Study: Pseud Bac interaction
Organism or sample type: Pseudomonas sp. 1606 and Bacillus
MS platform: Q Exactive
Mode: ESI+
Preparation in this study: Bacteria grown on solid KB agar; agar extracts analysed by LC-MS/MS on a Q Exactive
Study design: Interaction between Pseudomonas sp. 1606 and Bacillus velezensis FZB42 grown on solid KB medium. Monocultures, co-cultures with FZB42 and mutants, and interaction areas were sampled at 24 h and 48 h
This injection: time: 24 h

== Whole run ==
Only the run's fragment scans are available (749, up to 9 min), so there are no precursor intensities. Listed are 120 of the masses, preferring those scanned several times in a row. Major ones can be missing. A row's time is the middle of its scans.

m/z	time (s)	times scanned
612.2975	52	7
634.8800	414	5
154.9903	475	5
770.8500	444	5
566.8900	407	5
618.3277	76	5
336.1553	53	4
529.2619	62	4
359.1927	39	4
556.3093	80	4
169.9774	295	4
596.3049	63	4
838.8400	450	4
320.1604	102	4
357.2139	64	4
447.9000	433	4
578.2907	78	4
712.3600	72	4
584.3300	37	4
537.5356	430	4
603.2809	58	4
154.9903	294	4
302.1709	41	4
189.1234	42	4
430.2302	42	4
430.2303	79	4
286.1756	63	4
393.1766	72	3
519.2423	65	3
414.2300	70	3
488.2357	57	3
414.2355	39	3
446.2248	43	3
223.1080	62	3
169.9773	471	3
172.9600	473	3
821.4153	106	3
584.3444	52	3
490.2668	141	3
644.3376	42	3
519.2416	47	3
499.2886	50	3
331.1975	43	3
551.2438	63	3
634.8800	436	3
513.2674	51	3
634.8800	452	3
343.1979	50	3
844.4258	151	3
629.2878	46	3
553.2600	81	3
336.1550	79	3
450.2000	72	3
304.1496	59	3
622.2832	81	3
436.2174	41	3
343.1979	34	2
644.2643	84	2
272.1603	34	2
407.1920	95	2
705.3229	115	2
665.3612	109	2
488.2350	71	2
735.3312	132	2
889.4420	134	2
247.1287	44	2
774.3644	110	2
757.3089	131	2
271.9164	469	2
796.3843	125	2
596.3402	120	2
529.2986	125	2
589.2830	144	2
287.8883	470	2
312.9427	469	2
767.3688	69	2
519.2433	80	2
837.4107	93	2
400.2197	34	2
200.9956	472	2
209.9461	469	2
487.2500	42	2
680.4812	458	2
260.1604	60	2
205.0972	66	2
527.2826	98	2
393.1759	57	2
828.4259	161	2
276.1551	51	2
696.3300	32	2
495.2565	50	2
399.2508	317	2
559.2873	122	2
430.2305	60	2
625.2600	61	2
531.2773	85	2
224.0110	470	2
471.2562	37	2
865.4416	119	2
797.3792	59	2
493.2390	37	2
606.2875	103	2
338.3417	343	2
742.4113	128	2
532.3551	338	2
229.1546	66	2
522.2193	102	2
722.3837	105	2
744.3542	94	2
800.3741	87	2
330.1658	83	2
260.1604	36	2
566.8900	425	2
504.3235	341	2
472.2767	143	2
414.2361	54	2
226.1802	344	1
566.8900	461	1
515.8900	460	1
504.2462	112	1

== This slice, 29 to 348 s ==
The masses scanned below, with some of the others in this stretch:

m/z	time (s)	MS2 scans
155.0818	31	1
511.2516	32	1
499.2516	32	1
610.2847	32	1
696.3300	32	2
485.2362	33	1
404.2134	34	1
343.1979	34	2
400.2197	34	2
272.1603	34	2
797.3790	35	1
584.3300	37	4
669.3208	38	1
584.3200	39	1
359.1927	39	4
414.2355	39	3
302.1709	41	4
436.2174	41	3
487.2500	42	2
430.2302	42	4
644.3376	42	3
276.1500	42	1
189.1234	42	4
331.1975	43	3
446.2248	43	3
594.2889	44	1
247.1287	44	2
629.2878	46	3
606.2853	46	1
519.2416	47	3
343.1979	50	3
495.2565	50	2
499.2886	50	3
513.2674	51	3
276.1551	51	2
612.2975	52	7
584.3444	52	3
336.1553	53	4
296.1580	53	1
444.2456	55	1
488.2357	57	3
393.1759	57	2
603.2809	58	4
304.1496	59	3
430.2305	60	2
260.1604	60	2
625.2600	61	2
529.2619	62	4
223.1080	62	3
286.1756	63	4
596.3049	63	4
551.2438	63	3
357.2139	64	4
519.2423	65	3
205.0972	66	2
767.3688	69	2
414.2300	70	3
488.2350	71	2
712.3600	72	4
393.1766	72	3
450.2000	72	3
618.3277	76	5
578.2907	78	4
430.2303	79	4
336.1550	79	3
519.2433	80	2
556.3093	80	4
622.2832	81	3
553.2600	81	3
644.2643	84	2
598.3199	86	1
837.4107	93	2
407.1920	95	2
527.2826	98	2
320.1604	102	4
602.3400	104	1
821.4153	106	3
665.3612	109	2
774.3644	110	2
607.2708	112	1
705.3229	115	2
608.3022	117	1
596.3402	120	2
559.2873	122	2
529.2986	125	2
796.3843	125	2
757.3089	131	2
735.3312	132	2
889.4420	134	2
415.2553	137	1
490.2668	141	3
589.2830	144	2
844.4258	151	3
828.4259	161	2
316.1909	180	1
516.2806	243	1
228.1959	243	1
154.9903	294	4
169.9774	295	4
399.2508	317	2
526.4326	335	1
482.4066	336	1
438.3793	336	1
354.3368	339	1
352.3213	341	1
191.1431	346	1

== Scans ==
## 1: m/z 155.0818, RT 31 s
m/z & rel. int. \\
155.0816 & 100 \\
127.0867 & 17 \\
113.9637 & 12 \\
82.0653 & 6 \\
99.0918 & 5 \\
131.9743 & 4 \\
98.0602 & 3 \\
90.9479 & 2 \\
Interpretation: The ion is C7H11N2O2+. May be an in-source fragment. Estimated probability 1.00.
Assigned peaks:
- 82.0653 = C5H8N+ (C2H3NO2 lost)
- 98.0602 = C5H8NO+ (C2H3NO lost)
- 99.0918 = C5H11N2+ (C2O2 lost)
- 127.0867 = C6H11N2O+ (CO lost)
- 155.0816 = C7H11N2O2+ (precursor)

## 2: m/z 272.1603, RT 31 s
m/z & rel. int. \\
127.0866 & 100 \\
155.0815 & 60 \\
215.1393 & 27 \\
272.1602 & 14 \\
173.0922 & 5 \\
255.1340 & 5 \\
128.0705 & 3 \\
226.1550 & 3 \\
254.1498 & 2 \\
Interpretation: [M+H]+ of C12H21N3O4; a weak lead is Gly-Pro-Val, CC(C)C(NC(=O)C1CCCN1C(=O)CN)C(=O)O or something close to it. Estimated probability 0.65. Likely class: Polypeptides.
Assigned peaks:
- 127.0866 = C6H11N2O+
- 155.0815 = C7H11N2O2+
- 173.0922 = C7H13N2O3+ (C5H9NO lost)
- 215.1393 = C10H19N2O3+ (C2H3NO lost)
- 255.1340 = C12H19N2O4+ (NH3 lost)
- 272.1602 = C12H22N3O4+ (precursor)

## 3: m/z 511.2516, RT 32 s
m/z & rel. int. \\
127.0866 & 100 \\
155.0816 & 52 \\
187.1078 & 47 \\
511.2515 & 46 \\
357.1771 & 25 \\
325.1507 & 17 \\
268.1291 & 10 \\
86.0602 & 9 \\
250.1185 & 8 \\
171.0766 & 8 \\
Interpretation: [M+H]+ of C22H34N6O8; a weak lead is CC(NC(=O)C1CCCN1C(=O)CNC(=O)C1CC(O)CN1C(=O)C1CCCN1C(=O)CN)C(=O)O or something close to it. Estimated probability 0.62. Likely class: Polypeptides.
Assigned peaks:
- 86.0602 = C4H8NO+
- 127.0866 = C6H11N2O+
- 155.0816 = C7H11N2O2+
- 171.0766 = C7H11N2O3+
- 187.1078 = C8H15N2O3+
- 250.1185 = C12H16N3O3+
- 268.1291 = C12H18N3O4+
- 325.1507 = C14H21N4O5+
- 357.1771 = C15H25N4O6+
- 511.2515 = C22H35N6O8+ (precursor)

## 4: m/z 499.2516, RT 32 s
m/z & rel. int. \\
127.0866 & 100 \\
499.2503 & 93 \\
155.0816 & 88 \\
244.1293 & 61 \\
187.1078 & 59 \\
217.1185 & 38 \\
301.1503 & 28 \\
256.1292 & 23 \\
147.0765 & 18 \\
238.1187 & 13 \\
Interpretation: Ion C21H35N6O8+, likely [M+H]+ of C21H34N6O8; structure open. This scan alone may not settle the call. Estimated probability 0.92.
Assigned peaks:
- 127.0866 = C6H11N2O+
- 147.0765 = C5H11N2O3+
- 155.0816 = C7H11N2O2+
- 187.1078 = C8H15N2O3+
- 217.1185 = C9H17N2O4+
- 238.1187 = C11H16N3O3+
- 244.1293 = C10H18N3O4+
- 256.1292 = C11H18N3O4+
- 301.1503 = C12H21N4O5+
- 499.2503 = C21H35N6O8+ (precursor)
Ranked candidates for C21H34N6O8 [M+H]+:
- CC(NC(=O)C1CCCN1C(=O)CN)C(=O)NCC(=O)N1CCCC1C(=O)NC(C(=O)O)C(C)O (in silico): 0.10
- other: 0.90

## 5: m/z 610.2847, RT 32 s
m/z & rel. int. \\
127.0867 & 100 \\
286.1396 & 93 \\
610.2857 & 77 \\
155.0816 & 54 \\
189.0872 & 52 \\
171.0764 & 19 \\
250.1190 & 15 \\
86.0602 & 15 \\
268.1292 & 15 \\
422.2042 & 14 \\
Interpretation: [M+H]+ of C26H39N7O10; a weak lead is NCC(=O)N1CCCC1C(=O)N1CC(O)CC1C(=O)NCC(=O)N1CCCC1C(=O)N1CC(O)CC1C(=O)NCC(=O)O or something close to it. Estimated probability 0.62.
Assigned peaks:
- 86.0602 = C4H8NO+
- 127.0867 = C6H11N2O+
- 155.0816 = C7H11N2O2+
- 171.0764 = C7H11N2O3+
- 189.0872 = C7H13N2O4+
- 250.1190 = C12H16N3O3+
- 268.1292 = C12H18N3O4+
- 286.1396 = C12H20N3O5+
- 422.2042 = C19H28N5O6+
- 610.2857 = C26H40N7O10+ (precursor)

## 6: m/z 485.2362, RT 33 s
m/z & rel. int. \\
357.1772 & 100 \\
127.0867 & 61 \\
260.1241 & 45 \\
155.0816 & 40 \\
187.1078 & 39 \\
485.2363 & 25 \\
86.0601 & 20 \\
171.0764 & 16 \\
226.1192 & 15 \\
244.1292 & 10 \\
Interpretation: Ion C20H33N6O8+, likely [M+H]+ of C20H32N6O8; structure open. Estimated probability 0.74.
Assigned peaks:
- 86.0601 = C4H8NO+
- 127.0867 = C6H11N2O+
- 155.0816 = C7H11N2O2+
- 171.0764 = C7H11N2O3+
- 187.1078 = C8H15N2O3+
- 226.1192 = C10H16N3O3+
- 244.1292 = C10H18N3O4+
- 260.1241 = C10H18N3O5+
- 357.1772 = C15H25N4O6+
- 485.2363 = C20H33N6O8+ (precursor)

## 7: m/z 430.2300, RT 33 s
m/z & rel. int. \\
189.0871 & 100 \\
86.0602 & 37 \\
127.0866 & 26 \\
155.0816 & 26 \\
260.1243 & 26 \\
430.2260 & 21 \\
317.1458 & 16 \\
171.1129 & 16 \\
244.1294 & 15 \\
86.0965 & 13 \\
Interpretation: Ion C18H32N5O7+, likely [M+H]+ of C18H31N5O7; structure open. Estimated probability 0.81.
Assigned peaks:
- 86.0602 = C4H8NO+
- 86.0965 = C5H12N+
- 127.0866 = C6H11N2O+
- 155.0816 = C7H11N2O2+
- 171.1129 = C8H15N2O2+
- 189.0871 = C7H13N2O4+
- 244.1294 = C10H18N3O4+
- 260.1243 = C10H18N3O5+
- 317.1458 = C12H21N4O6+
- 430.2260 = C18H32N5O7+ (precursor)

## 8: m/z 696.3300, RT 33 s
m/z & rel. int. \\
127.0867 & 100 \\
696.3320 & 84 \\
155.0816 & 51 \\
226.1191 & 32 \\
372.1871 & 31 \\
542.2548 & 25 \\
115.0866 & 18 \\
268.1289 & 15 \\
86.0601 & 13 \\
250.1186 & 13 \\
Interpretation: Ion C29H46N9O11+, likely [M+H]+ of C29H45N9O11; structure open. Estimated probability 0.85.
Assigned peaks:
- 86.0601 = C4H8NO+
- 115.0866 = C5H11N2O+
- 127.0867 = C6H11N2O+
- 155.0816 = C7H11N2O2+
- 226.1191 = C10H16N3O3+
- 250.1186 = C12H16N3O3+
- 268.1289 = C12H18N3O4+
- 696.3320 = C29H46N9O11+ (precursor)
Ranked candidates for C29H45N9O11 [M+H]+:
- CC(NC(=O)CNC(=O)C(CCC(N)=O)NC(=O)C1CCCN1C(=O)CNC(=O)C1CC(O)CN1C(=O)C1CCCN1C(=O)CN)C(=O)O (in silico): 0.21
- other: 0.79

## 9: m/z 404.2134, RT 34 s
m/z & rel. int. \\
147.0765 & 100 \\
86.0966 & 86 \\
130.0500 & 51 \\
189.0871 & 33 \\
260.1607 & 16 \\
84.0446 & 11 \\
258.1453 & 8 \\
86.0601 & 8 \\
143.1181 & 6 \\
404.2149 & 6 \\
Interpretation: Ion C16H30N5O7+, likely [M+H]+ of C16H29N5O7; structure open. Estimated probability 1.00.
Assigned peaks:
- 84.0446 = C4H6NO+
- 86.0601 = C4H8NO+
- 86.0966 = C5H12N+
- 130.0500 = C5H8NO3+
- 143.1181 = C7H15N2O+
- 147.0765 = C5H11N2O3+
- 189.0871 = C7H13N2O4+
- 258.1453 = C11H20N3O4+
- 260.1607 = C11H22N3O4+
- 404.2149 = C16H30N5O7+ (precursor)
Ranked candidates for C16H29N5O7 [M+H]+:
- CC(C)CC(NC(=O)CNC(=O)C(N)CO)C(=O)NC(CCC(N)=O)C(=O)O (in silico): 0.16
- other: 0.84

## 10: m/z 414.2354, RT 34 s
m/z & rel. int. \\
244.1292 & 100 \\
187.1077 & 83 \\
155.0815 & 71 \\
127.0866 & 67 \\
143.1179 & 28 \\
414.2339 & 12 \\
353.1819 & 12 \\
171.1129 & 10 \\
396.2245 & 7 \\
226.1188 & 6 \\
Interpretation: Likely CC(N)C(=O)NC(C(=O)NCC(=O)N1CCCC1C(=O)NC(C)C(=O)O)C(C)C or a close isomer (C18H31N5O6, [M+H]+). Estimated probability 0.73.
Assigned peaks:
- 127.0866 = C6H11N2O+
- 143.1179 = C7H15N2O+
- 155.0815 = C7H11N2O2+
- 171.1129 = C8H15N2O2+
- 187.1077 = C8H15N2O3+
- 226.1188 = C10H16N3O3+
- 244.1292 = C10H18N3O4+
- 353.1819 = C16H25N4O5+ (C2H7NO lost)
- 396.2245 = C18H30N5O5+ (H2O lost)
- 414.2339 = C18H32N5O6+ (precursor)

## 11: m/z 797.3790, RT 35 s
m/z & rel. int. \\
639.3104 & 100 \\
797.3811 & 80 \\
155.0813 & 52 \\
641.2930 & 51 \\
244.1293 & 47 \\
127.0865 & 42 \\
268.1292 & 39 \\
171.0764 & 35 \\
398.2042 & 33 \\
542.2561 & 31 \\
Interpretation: Ion C33H53N10O13+, likely [M+H]+ of C33H52N10O13; structure open. Estimated probability 0.77.
Assigned peaks:
- 127.0865 = C6H11N2O+
- 155.0813 = C7H11N2O2+
- 171.0764 = C7H11N2O3+
- 244.1293 = C10H18N3O4+
- 268.1292 = C12H18N3O4+
- 639.3104 = C27H43N8O10+
- 797.3811 = C33H53N10O13+ (precursor)

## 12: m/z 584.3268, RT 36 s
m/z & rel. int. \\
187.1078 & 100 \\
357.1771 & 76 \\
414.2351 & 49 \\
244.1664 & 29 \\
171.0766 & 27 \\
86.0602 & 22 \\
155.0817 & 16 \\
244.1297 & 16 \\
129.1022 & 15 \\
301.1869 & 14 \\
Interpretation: Fragments with one fitting formula: 171.0766 C7H11N2O3+, 155.0817 C7H11N2O2+, 129.1022 C6H13N2O+, 86.0602 C4H8NO+.

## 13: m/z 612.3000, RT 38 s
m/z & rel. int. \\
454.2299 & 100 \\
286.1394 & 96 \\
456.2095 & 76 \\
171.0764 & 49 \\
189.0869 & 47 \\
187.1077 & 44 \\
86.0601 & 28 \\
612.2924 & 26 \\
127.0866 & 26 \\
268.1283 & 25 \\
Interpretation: Ion C26H42N7O10+, likely [M+H]+ of C26H41N7O10; structure open. This scan alone may not settle the call. Estimated probability 0.89.
Assigned peaks:
- 86.0601 = C4H8NO+
- 127.0866 = C6H11N2O+
- 171.0764 = C7H11N2O3+
- 187.1077 = C8H15N2O3+
- 189.0869 = C7H13N2O4+
- 286.1394 = C12H20N3O5+
- 454.2299 = C20H32N5O7+
- 456.2095 = C19H30N5O8+
- 612.2924 = C26H42N7O10+ (precursor)

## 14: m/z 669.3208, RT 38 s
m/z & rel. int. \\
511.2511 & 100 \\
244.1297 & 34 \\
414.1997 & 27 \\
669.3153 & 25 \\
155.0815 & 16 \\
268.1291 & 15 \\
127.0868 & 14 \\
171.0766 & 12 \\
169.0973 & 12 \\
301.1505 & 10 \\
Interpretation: Fragments with one fitting formula: 171.0766 C7H11N2O3+, 169.0973 C8H13N2O2+, 155.0815 C7H11N2O2+, 127.0868 C6H11N2O+.

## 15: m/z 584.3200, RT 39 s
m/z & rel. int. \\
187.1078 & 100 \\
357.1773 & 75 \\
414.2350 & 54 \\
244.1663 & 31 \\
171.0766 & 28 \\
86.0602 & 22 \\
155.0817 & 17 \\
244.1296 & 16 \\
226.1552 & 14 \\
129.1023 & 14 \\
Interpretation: Fragments with one fitting formula: 171.0766 C7H11N2O3+, 155.0817 C7H11N2O2+, 129.1023 C6H13N2O+, 86.0602 C4H8NO+.

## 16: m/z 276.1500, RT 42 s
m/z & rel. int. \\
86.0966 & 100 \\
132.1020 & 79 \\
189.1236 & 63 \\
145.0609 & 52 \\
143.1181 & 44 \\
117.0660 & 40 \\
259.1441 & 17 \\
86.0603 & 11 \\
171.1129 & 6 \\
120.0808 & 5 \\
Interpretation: Fragments with one fitting formula: 171.1129 C8H15N2O2+, 143.1181 C7H15N2O+, 117.0660 C4H9N2O2+, 86.0966 C5H12N+.

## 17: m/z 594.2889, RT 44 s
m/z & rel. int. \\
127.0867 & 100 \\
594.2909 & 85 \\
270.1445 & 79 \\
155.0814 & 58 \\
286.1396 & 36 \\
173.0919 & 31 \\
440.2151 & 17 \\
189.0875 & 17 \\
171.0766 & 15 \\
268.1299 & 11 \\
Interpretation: [M+H]+ of C26H39N7O9; a weak lead is NCC(=O)N1CCCC1C(=O)N1CC(O)CC1C(=O)NCC(=O)N1CCCC1C(=O)N1CC(O)CC1C(=O)NCC=O or something close to it. Estimated probability 0.51.
Assigned peaks:
- 127.0867 = C6H11N2O+
- 155.0814 = C7H11N2O2+
- 171.0766 = C7H11N2O3+
- 173.0919 = C7H13N2O3+
- 270.1445 = C12H20N3O4+
- 286.1396 = C12H20N3O5+
- 440.2151 = C19H30N5O7+
- 594.2909 = C26H40N7O9+ (precursor)

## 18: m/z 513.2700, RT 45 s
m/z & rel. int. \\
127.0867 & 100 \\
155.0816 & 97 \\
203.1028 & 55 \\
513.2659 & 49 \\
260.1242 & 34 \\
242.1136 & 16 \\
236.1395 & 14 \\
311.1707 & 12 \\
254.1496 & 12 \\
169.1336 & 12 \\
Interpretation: Fragments with one fitting formula: 169.1336 C9H17N2O+, 155.0816 C7H11N2O2+, 127.0867 C6H11N2O+.

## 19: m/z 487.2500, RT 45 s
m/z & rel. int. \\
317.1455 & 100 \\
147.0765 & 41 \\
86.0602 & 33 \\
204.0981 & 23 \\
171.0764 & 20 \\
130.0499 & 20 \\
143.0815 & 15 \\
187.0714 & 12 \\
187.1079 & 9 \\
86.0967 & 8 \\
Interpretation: Tentative composition C20H35N6O8+. This scan alone may not settle the call. Estimated probability 0.73.
Assigned peaks:
- 86.0602 = C4H8NO+
- 86.0967 = C5H12N+
- 130.0499 = C5H8NO3+
- 143.0815 = C6H11N2O2+
- 147.0765 = C5H11N2O3+
- 171.0764 = C7H11N2O3+
- 187.0714 = C7H11N2O4+
- 187.1079 = C8H15N2O3+
- 204.0981 = C7H14N3O4+
- 317.1455 = C12H21N4O6+

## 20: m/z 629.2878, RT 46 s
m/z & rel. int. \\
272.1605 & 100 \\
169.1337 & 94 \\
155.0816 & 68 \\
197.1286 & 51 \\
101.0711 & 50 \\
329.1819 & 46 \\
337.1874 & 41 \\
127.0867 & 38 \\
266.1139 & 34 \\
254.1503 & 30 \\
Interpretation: Ion C25H41N8O11+, likely [M+H]+ of C25H40N8O11; structure open. Estimated probability 0.82.
Assigned peaks:
- 101.0711 = C4H9N2O+
- 127.0867 = C6H11N2O+
- 155.0816 = C7H11N2O2+
- 169.1337 = C9H17N2O+
- 197.1286 = C10H17N2O2+
- 254.1503 = C12H20N3O3+
- 266.1139 = C12H16N3O4+
- 272.1605 = C12H22N3O4+
- 329.1819 = C14H25N4O5+
Ranked candidates for C25H40N8O11 [M+H]+:
- CC(C)C(NC(=O)C1CCCN1C(=O)CNC(=O)C(CCC(N)=O)NC(=O)C(CC(=O)O)NC(=O)CN)C(=O)NCC(=O)O (in silico): 0.17
- other: 0.83

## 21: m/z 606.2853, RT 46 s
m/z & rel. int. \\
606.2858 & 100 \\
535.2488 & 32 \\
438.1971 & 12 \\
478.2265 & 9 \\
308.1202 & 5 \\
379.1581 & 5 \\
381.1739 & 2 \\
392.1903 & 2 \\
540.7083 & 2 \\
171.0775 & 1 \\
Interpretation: Tentative composition C25H41N7NaO9+. Estimated probability 0.60.
Assigned peaks:
- 171.0775 = C10H12NaO+
- 308.1202 = C9H18N5O7+
- 438.1971 = C17H29N5NaO7+
- 535.2488 = C22H36N6NaO8+ (C3H5NO lost)
- 606.2858 = C25H41N7NaO9+ (precursor)

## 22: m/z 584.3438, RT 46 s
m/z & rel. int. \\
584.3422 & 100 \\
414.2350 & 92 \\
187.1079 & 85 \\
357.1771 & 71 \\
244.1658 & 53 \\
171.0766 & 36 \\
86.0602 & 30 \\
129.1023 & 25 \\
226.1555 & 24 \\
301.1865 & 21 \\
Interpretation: Candidate ion formulas, none certain: C31H46N5O6+, score 0.15. Fragments with one fitting formula: 171.0766 C7H11N2O3+, 129.1023 C6H13N2O+, 86.0602 C4H8NO+.

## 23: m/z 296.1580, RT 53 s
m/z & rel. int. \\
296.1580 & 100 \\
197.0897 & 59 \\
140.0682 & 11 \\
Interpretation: Ion C12H23N3NaO4+, likely [M+Na]+ of C12H23N3O4; structure open. Estimated probability 0.72.
Assigned peaks:
- 140.0682 = C5H11NNaO2+
- 197.0897 = C7H14N2NaO3+ (C5H9NO lost)
- 296.1580 = C12H23N3NaO4+ (precursor)
Ranked candidates for C12H23N3O4 [M+Na]+:
- Gly-Val-Val, CC(C)C(NC(=O)C(NC(=O)CN)C(C)C)C(=O)O: 0.49
- other: 0.51

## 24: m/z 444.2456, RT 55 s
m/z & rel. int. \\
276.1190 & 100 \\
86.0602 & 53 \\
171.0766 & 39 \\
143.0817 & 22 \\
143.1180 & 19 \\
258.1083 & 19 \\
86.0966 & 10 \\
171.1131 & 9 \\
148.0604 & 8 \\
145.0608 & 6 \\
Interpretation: Ion C19H34N5O7+, likely [M+H]+ of C19H33N5O7; structure open. Estimated probability 0.88. Likely class: Polypeptides. This scan alone may not settle the call.
Assigned peaks:
- 86.0602 = C4H8NO+
- 86.0966 = C5H12N+
- 143.0817 = C6H11N2O2+
- 143.1180 = C7H15N2O+
- 145.0608 = C5H9N2O3+
- 148.0604 = C5H10NO4+
- 171.0766 = C7H11N2O3+
- 171.1131 = C8H15N2O2+
- 258.1083 = C10H16N3O5+
- 276.1190 = C10H18N3O6+

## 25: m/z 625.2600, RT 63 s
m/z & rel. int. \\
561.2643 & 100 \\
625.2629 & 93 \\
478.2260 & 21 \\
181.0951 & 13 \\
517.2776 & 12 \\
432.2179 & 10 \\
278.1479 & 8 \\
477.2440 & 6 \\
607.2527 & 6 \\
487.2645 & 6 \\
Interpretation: Ion C31H36ClF2N8O2+; neutral C31H35ClF2N8O2, RDBE 17; structure open.
Assigned peaks:
- 278.1479 = C14H23ClF2N+
- 432.2179 = C28H26N5+
- 478.2260 = C28H33ClN3O2+
- 487.2645 = C25H33F2N6O2+
- 517.2776 = C29H33F2N7+•
- 561.2643 = C30H35ClFN8+ (CHFO2 lost)
- 607.2527 = C31H34ClF2N8O+ (H2O lost)
- 625.2629 = C31H36ClF2N8O2+ (precursor)

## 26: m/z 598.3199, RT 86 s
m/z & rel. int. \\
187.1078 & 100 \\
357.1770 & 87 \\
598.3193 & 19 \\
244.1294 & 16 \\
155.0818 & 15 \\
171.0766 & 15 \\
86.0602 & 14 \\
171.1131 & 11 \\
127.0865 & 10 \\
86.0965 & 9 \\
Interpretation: Ion C26H44N7O9+, likely [M+H]+ of C26H43N7O9; structure open. Estimated probability 0.91.
Assigned peaks:
- 86.0602 = C4H8NO+
- 86.0965 = C5H12N+
- 127.0865 = C6H11N2O+
- 155.0818 = C7H11N2O2+
- 171.0766 = C7H11N2O3+
- 171.1131 = C8H15N2O2+
- 187.1078 = C8H15N2O3+
- 244.1294 = C10H18N3O4+
- 357.1770 = C15H25N4O6+
- 598.3193 = C26H44N7O9+ (precursor)

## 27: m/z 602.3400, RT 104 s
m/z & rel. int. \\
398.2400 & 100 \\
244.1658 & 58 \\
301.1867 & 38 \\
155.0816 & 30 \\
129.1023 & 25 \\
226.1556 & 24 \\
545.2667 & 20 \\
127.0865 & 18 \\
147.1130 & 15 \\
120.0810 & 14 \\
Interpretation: Formula C27H47N5O10 ([M+H]+), rings plus double bonds: 7. No structure assigned.
Assigned peaks:
- 120.0810 = C8H10N+
- 127.0865 = C6H11N2O+
- 129.1023 = C6H13N2O+
- 147.1130 = C6H15N2O2+
- 155.0816 = C7H11N2O2+
- 226.1556 = C11H20N3O2+
- 244.1658 = C11H22N3O3+
- 301.1867 = C13H25N4O4+
- 398.2400 = C18H32N5O5+

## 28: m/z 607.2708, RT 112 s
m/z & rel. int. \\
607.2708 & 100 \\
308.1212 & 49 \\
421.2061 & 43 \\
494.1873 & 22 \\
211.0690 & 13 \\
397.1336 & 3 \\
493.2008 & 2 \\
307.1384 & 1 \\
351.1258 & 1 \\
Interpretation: Ion C25H40N6NaO10+, likely [M+Na]+ of C25H40N6O10; structure open. Estimated probability 0.95.
Assigned peaks:
- 211.0690 = C7H12N2NaO4+
- 308.1212 = C12H19N3NaO5+
- 397.1336 = C14H22N4NaO8+
- 493.2008 = C19H30N6NaO8+
- 607.2708 = C25H40N6NaO10+ (precursor)

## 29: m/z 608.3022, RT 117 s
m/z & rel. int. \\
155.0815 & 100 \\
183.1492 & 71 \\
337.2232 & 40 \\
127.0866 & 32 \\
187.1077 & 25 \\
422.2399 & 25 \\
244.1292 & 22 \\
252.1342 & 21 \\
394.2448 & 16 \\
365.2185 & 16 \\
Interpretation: Ion C25H43N7NaO9+, likely [M+Na]+ of C25H43N7O9; structure open. This ion alone may not settle the call. Estimated probability 0.90.
Assigned peaks:
- 127.0866 = C6H11N2O+
- 155.0815 = C7H11N2O2+
- 183.1492 = C10H19N2O+
- 187.1077 = C8H15N2O3+
- 252.1342 = C12H18N3O3+
- 365.2185 = C18H29N4O4+

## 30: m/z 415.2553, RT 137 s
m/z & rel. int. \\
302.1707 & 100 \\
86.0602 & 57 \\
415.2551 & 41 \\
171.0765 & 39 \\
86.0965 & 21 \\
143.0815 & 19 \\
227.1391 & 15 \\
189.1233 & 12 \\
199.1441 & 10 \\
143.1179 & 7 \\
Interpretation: Ion C19H35N4O6+, likely [M+H]+ of C19H34N4O6; structure open. Estimated probability 1.00.
Assigned peaks:
- 86.0602 = C4H8NO+
- 86.0965 = C5H12N+
- 143.0815 = C6H11N2O2+
- 143.1179 = C7H15N2O+
- 171.0765 = C7H11N2O3+
- 189.1233 = C8H17N2O3+
- 199.1441 = C10H19N2O2+
- 227.1391 = C11H19N2O3+
- 302.1707 = C13H24N3O5+
- 415.2551 = C19H35N4O6+ (precursor)

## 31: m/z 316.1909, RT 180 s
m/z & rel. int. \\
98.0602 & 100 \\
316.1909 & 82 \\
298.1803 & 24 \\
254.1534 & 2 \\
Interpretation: The ion is C19H26NO3+. Estimated probability 1.00.
Assigned peaks:
- 98.0602 = C5H8NO+
- 298.1803 = C19H24NO2+ (H2O lost)
- 316.1909 = C19H26NO3+ (precursor)

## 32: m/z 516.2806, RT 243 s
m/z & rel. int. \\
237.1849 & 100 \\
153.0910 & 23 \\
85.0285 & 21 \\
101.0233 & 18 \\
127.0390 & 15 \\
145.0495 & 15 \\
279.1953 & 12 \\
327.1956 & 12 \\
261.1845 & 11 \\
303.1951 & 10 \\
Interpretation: Ion C25H42NO10+, likely [M+NH4]+ of C25H38O10; structure open. Estimated probability 0.97.
Assigned peaks:
- 85.0285 = C4H5O2+
- 101.0233 = C4H5O3+
- 127.0390 = C6H7O3+
- 145.0495 = C6H9O4+
- 153.0910 = C9H13O2+
- 237.1849 = C15H25O2+
- 261.1845 = C17H25O2+
- 279.1953 = C17H27O3+
- 303.1951 = C19H27O3+

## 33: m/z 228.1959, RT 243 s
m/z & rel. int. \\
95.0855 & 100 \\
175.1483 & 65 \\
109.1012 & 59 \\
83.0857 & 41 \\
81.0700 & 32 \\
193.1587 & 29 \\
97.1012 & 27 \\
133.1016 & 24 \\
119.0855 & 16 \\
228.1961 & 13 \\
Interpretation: The ion is C13H26NO2+. Estimated probability 1.00.
Assigned peaks:
- 81.0700 = C6H9+
- 83.0857 = C6H11+
- 95.0855 = C7H11+
- 97.1012 = C7H13+
- 109.1012 = C8H13+
- 119.0855 = C9H11+
- 133.1016 = C10H13+
- 175.1483 = C13H19+ (2 H2O + NH3 lost)
- 193.1587 = C13H21O+ (H2O + NH3 lost)
- 228.1961 = C13H26NO2+ (precursor)

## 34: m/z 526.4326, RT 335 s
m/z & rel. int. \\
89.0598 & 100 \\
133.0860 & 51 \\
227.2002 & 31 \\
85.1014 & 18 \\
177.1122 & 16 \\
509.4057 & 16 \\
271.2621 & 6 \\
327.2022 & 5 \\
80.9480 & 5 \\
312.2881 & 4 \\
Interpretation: Ion C27H60NO8+, likely [M+NH4]+ of C27H56O8; structure open. Estimated probability 0.94.
Assigned peaks:
- 85.1014 = C6H13+
- 227.2002 = C14H27O2+
- 327.2022 = C14H31O8+
- 509.4057 = C27H57O8+ (NH3 lost)
Ranked candidates for C27H56O8 [M+NH4]+:
- CCCCCCCCCCCCCOCCOCCOCCOCCOCCOCCOCCO: 0.45
- CC(C)CCCCCCCCCCOCCOCCOCCOCCOCCOCCOCCO: 0.06
- other: 0.49

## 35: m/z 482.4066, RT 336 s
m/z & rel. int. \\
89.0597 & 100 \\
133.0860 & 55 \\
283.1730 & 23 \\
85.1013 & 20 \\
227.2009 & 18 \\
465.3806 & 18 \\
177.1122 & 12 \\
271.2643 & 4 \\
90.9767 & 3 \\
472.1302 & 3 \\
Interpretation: Ion C25H56NO7+, likely [M+NH4]+ of C25H52O7; structure open. Estimated probability 0.96. Likely class: Organooxygen compounds.
Assigned peaks:
- 85.1013 = C6H13+
- 227.2009 = C14H27O2+

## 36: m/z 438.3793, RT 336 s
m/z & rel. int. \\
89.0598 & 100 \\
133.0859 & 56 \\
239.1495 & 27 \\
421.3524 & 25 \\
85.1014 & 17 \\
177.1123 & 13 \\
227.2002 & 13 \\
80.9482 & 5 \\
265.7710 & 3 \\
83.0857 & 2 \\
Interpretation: Ion C23H52NO6+, likely [M+NH4]+ of C23H48O6; structure open. Estimated probability 0.97. Likely class: Organooxygen compounds.
Assigned peaks:
- 85.1014 = C6H13+
- 227.2002 = C14H27O2+
- 239.1495 = C10H23O6+
- 421.3524 = C23H49O6+ (NH3 lost)

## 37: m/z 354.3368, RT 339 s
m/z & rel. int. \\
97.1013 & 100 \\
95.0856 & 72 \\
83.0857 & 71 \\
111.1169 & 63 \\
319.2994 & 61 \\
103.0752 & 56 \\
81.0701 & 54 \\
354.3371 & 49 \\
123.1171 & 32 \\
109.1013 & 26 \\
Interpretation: The ion is C22H44NO2+. Estimated probability 0.96.
Assigned peaks:
- 81.0701 = C6H9+
- 83.0857 = C6H11+
- 95.0856 = C7H11+
- 97.1013 = C7H13+
- 103.0752 = C5H11O2+
- 109.1013 = C8H13+
- 111.1169 = C8H15+
- 123.1171 = C9H15+
- 319.2994 = C22H39O+ (H2O + NH3 lost)
- 354.3371 = C22H44NO2+ (precursor)

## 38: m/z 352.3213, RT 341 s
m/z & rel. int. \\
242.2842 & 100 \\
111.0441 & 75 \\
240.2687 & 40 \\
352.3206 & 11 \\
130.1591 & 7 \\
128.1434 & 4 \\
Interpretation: The ion is C22H42NO2+. Estimated probability 1.00.
Assigned peaks:
- 111.0441 = C6H7O2+
- 130.1591 = C8H20N+
- 240.2687 = C16H34N+
- 242.2842 = C16H36N+
- 352.3206 = C22H42NO2+ (precursor)

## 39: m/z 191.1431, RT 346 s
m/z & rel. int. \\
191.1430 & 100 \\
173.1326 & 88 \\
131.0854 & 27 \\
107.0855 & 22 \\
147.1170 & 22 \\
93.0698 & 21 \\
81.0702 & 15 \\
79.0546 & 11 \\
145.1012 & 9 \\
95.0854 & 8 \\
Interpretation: The ion is C13H19O+. Estimated probability 1.00.
Assigned peaks:
- 79.0546 = C6H7+
- 81.0702 = C6H9+
- 93.0698 = C7H9+ (C6H10O lost)
- 95.0854 = C7H11+ (C6H8O lost)
- 107.0855 = C8H11+ (C5H8O lost)
- 131.0854 = C10H11+ (C3H8O lost)
- 145.1012 = C11H13+ (C2H6O lost)
- 147.1170 = C11H15+ (C2H4O lost)
- 173.1326 = C13H17+ (H2O lost)
- 191.1430 = C13H19O+ (precursor)

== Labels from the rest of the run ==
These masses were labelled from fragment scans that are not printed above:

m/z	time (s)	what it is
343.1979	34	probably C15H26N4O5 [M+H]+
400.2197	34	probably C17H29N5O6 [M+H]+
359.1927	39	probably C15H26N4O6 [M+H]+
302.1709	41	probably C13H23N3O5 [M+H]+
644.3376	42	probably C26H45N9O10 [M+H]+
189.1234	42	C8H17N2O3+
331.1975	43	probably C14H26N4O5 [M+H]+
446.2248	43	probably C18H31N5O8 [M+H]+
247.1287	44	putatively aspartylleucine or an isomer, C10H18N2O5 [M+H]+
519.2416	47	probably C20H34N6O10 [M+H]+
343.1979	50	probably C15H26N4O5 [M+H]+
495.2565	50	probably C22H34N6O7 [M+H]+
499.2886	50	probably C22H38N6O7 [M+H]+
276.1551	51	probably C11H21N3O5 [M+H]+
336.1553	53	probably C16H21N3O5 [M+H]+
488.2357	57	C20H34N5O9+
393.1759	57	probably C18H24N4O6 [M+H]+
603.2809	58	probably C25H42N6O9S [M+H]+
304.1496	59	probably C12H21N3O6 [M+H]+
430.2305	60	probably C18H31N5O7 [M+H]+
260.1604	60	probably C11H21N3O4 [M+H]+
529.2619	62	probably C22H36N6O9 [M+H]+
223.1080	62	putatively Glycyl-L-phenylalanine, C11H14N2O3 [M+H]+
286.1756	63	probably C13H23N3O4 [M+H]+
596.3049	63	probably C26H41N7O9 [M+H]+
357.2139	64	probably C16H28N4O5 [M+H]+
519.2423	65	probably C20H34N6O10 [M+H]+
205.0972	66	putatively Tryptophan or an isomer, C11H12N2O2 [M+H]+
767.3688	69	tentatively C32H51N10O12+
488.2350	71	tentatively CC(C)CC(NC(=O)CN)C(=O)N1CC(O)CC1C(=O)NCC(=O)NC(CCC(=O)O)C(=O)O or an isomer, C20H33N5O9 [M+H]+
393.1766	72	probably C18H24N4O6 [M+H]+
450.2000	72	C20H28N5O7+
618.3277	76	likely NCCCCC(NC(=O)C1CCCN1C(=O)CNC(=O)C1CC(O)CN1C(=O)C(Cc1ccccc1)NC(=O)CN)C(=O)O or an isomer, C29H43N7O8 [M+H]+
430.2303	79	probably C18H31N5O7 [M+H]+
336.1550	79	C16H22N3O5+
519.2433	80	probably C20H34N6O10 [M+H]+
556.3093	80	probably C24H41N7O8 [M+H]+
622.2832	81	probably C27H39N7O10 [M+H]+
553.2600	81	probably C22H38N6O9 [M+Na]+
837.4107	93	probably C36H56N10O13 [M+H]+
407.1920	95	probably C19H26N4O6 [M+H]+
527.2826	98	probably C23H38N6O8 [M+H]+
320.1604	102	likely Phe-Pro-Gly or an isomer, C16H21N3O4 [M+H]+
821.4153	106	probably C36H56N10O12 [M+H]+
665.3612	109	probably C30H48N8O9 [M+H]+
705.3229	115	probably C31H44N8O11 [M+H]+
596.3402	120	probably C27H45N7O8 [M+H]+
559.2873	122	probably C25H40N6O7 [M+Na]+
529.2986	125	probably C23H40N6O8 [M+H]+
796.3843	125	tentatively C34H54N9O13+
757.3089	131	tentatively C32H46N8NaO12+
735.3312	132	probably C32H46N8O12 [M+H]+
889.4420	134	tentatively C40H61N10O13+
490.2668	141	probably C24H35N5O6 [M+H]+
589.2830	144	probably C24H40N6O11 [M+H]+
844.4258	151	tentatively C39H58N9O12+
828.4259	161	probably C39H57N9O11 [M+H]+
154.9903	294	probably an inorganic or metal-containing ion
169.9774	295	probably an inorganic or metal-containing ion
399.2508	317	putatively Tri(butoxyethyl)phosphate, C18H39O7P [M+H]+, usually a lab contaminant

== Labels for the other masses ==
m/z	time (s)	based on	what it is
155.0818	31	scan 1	C7H11N2O2+
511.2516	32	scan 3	tentatively CC(NC(=O)C1CCCN1C(=O)CNC(=O)C1CC(O)CN1C(=O)C1CCCN1C(=O)CN)C(=O)O or an isomer, C22H34N6O8 [M+H]+
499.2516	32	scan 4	probably C21H34N6O8 [M+H]+
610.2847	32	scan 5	tentatively NCC(=O)N1CCCC1C(=O)N1CC(O)CC1C(=O)NCC(=O)N1CCCC1C(=O)N1CC(O)CC1C(=O)NCC(=O)O or an isomer, C26H39N7O10 [M+H]+
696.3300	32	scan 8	probably C29H45N9O11 [M+H]+
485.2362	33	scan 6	probably C20H32N6O8 [M+H]+
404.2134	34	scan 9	probably C16H29N5O7 [M+H]+
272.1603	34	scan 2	tentatively Gly-Pro-Val or an isomer, C12H21N3O4 [M+H]+
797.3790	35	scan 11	probably C33H52N10O13 [M+H]+
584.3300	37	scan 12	no label
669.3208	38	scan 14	no label
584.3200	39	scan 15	no label
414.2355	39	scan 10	likely CC(N)C(=O)NC(C(=O)NCC(=O)N1CCCC1C(=O)NC(C)C(=O)O)C(C)C or an isomer, C18H31N5O6 [M+H]+
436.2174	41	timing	probably [M+Na]+ of the molecule that gives 414.2355 (C18H31N5O6)
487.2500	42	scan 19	tentatively C20H35N6O8+
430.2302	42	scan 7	probably C18H31N5O7 [M+H]+
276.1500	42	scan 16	no label
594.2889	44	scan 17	tentatively NCC(=O)N1CCCC1C(=O)N1CC(O)CC1C(=O)NCC(=O)N1CCCC1C(=O)N1CC(O)CC1C(=O)NCC=O or an isomer, C26H39N7O9 [M+H]+
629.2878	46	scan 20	probably C25H40N8O11 [M+H]+
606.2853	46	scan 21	tentatively C25H41N7NaO9+
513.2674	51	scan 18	no label
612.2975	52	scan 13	probably C26H41N7O10 [M+H]+
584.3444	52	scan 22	no label
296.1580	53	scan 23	probably C12H23N3O4 [M+Na]+
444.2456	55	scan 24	probably C19H33N5O7 [M+H]+
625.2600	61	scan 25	C31H36ClF2N8O2+
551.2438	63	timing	probably [M+Na]+ of the molecule that gives 529.2619 (C22H36N6O9)
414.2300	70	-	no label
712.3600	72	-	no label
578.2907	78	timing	probably [M+Na]+ of the molecule that gives 556.3093 (C24H41N7O8)
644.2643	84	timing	probably [M+Na]+ of the molecule that gives 622.2832 (C27H39N7O10)
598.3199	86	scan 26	probably C26H43N7O9 [M+H]+
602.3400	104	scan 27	probably C27H47N5O10 [M+H]+
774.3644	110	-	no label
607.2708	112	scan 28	probably C25H40N6O10 [M+Na]+
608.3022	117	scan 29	probably C25H43N7O9 [M+Na]+
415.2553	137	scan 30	probably C19H34N4O6 [M+H]+
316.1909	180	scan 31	C19H26NO3+
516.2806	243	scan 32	probably C25H38O10 [M+NH4]+
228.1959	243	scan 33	C13H26NO2+
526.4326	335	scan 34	probably C27H56O8 [M+NH4]+, in a PEG-type series, so probably a contaminant
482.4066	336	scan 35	probably C25H52O7 [M+NH4]+, in a PEG-type series, so probably a contaminant
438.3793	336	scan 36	probably C23H48O6 [M+NH4]+, in a PEG-type series, so probably a contaminant
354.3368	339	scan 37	C22H44NO2+
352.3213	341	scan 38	C22H42NO2+
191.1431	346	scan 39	C13H19O+

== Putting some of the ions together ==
- At 39 s, 2 masses probably come from one molecule, likely CC(N)C(=O)NC(C(=O)NCC(=O)N1CCCC1C(=O)NC(C)C(=O)O)C(C)C or an isomer (C18H31N5O6): 414.2355 [M+H]+ and 436.2174 [M+Na]+.
- At 62 s, 2 masses probably come from one molecule, C22H36N6O9: 529.2619 [M+H]+ and 551.2438 [M+Na]+.
- At 80 s, 2 masses probably come from one molecule, C24H41N7O8: 556.3093 [M+H]+ and 578.2907 [M+Na]+.
- At 81 s, 2 masses probably come from one molecule, C27H39N7O10: 622.2832 [M+H]+ and 644.2643 [M+Na]+.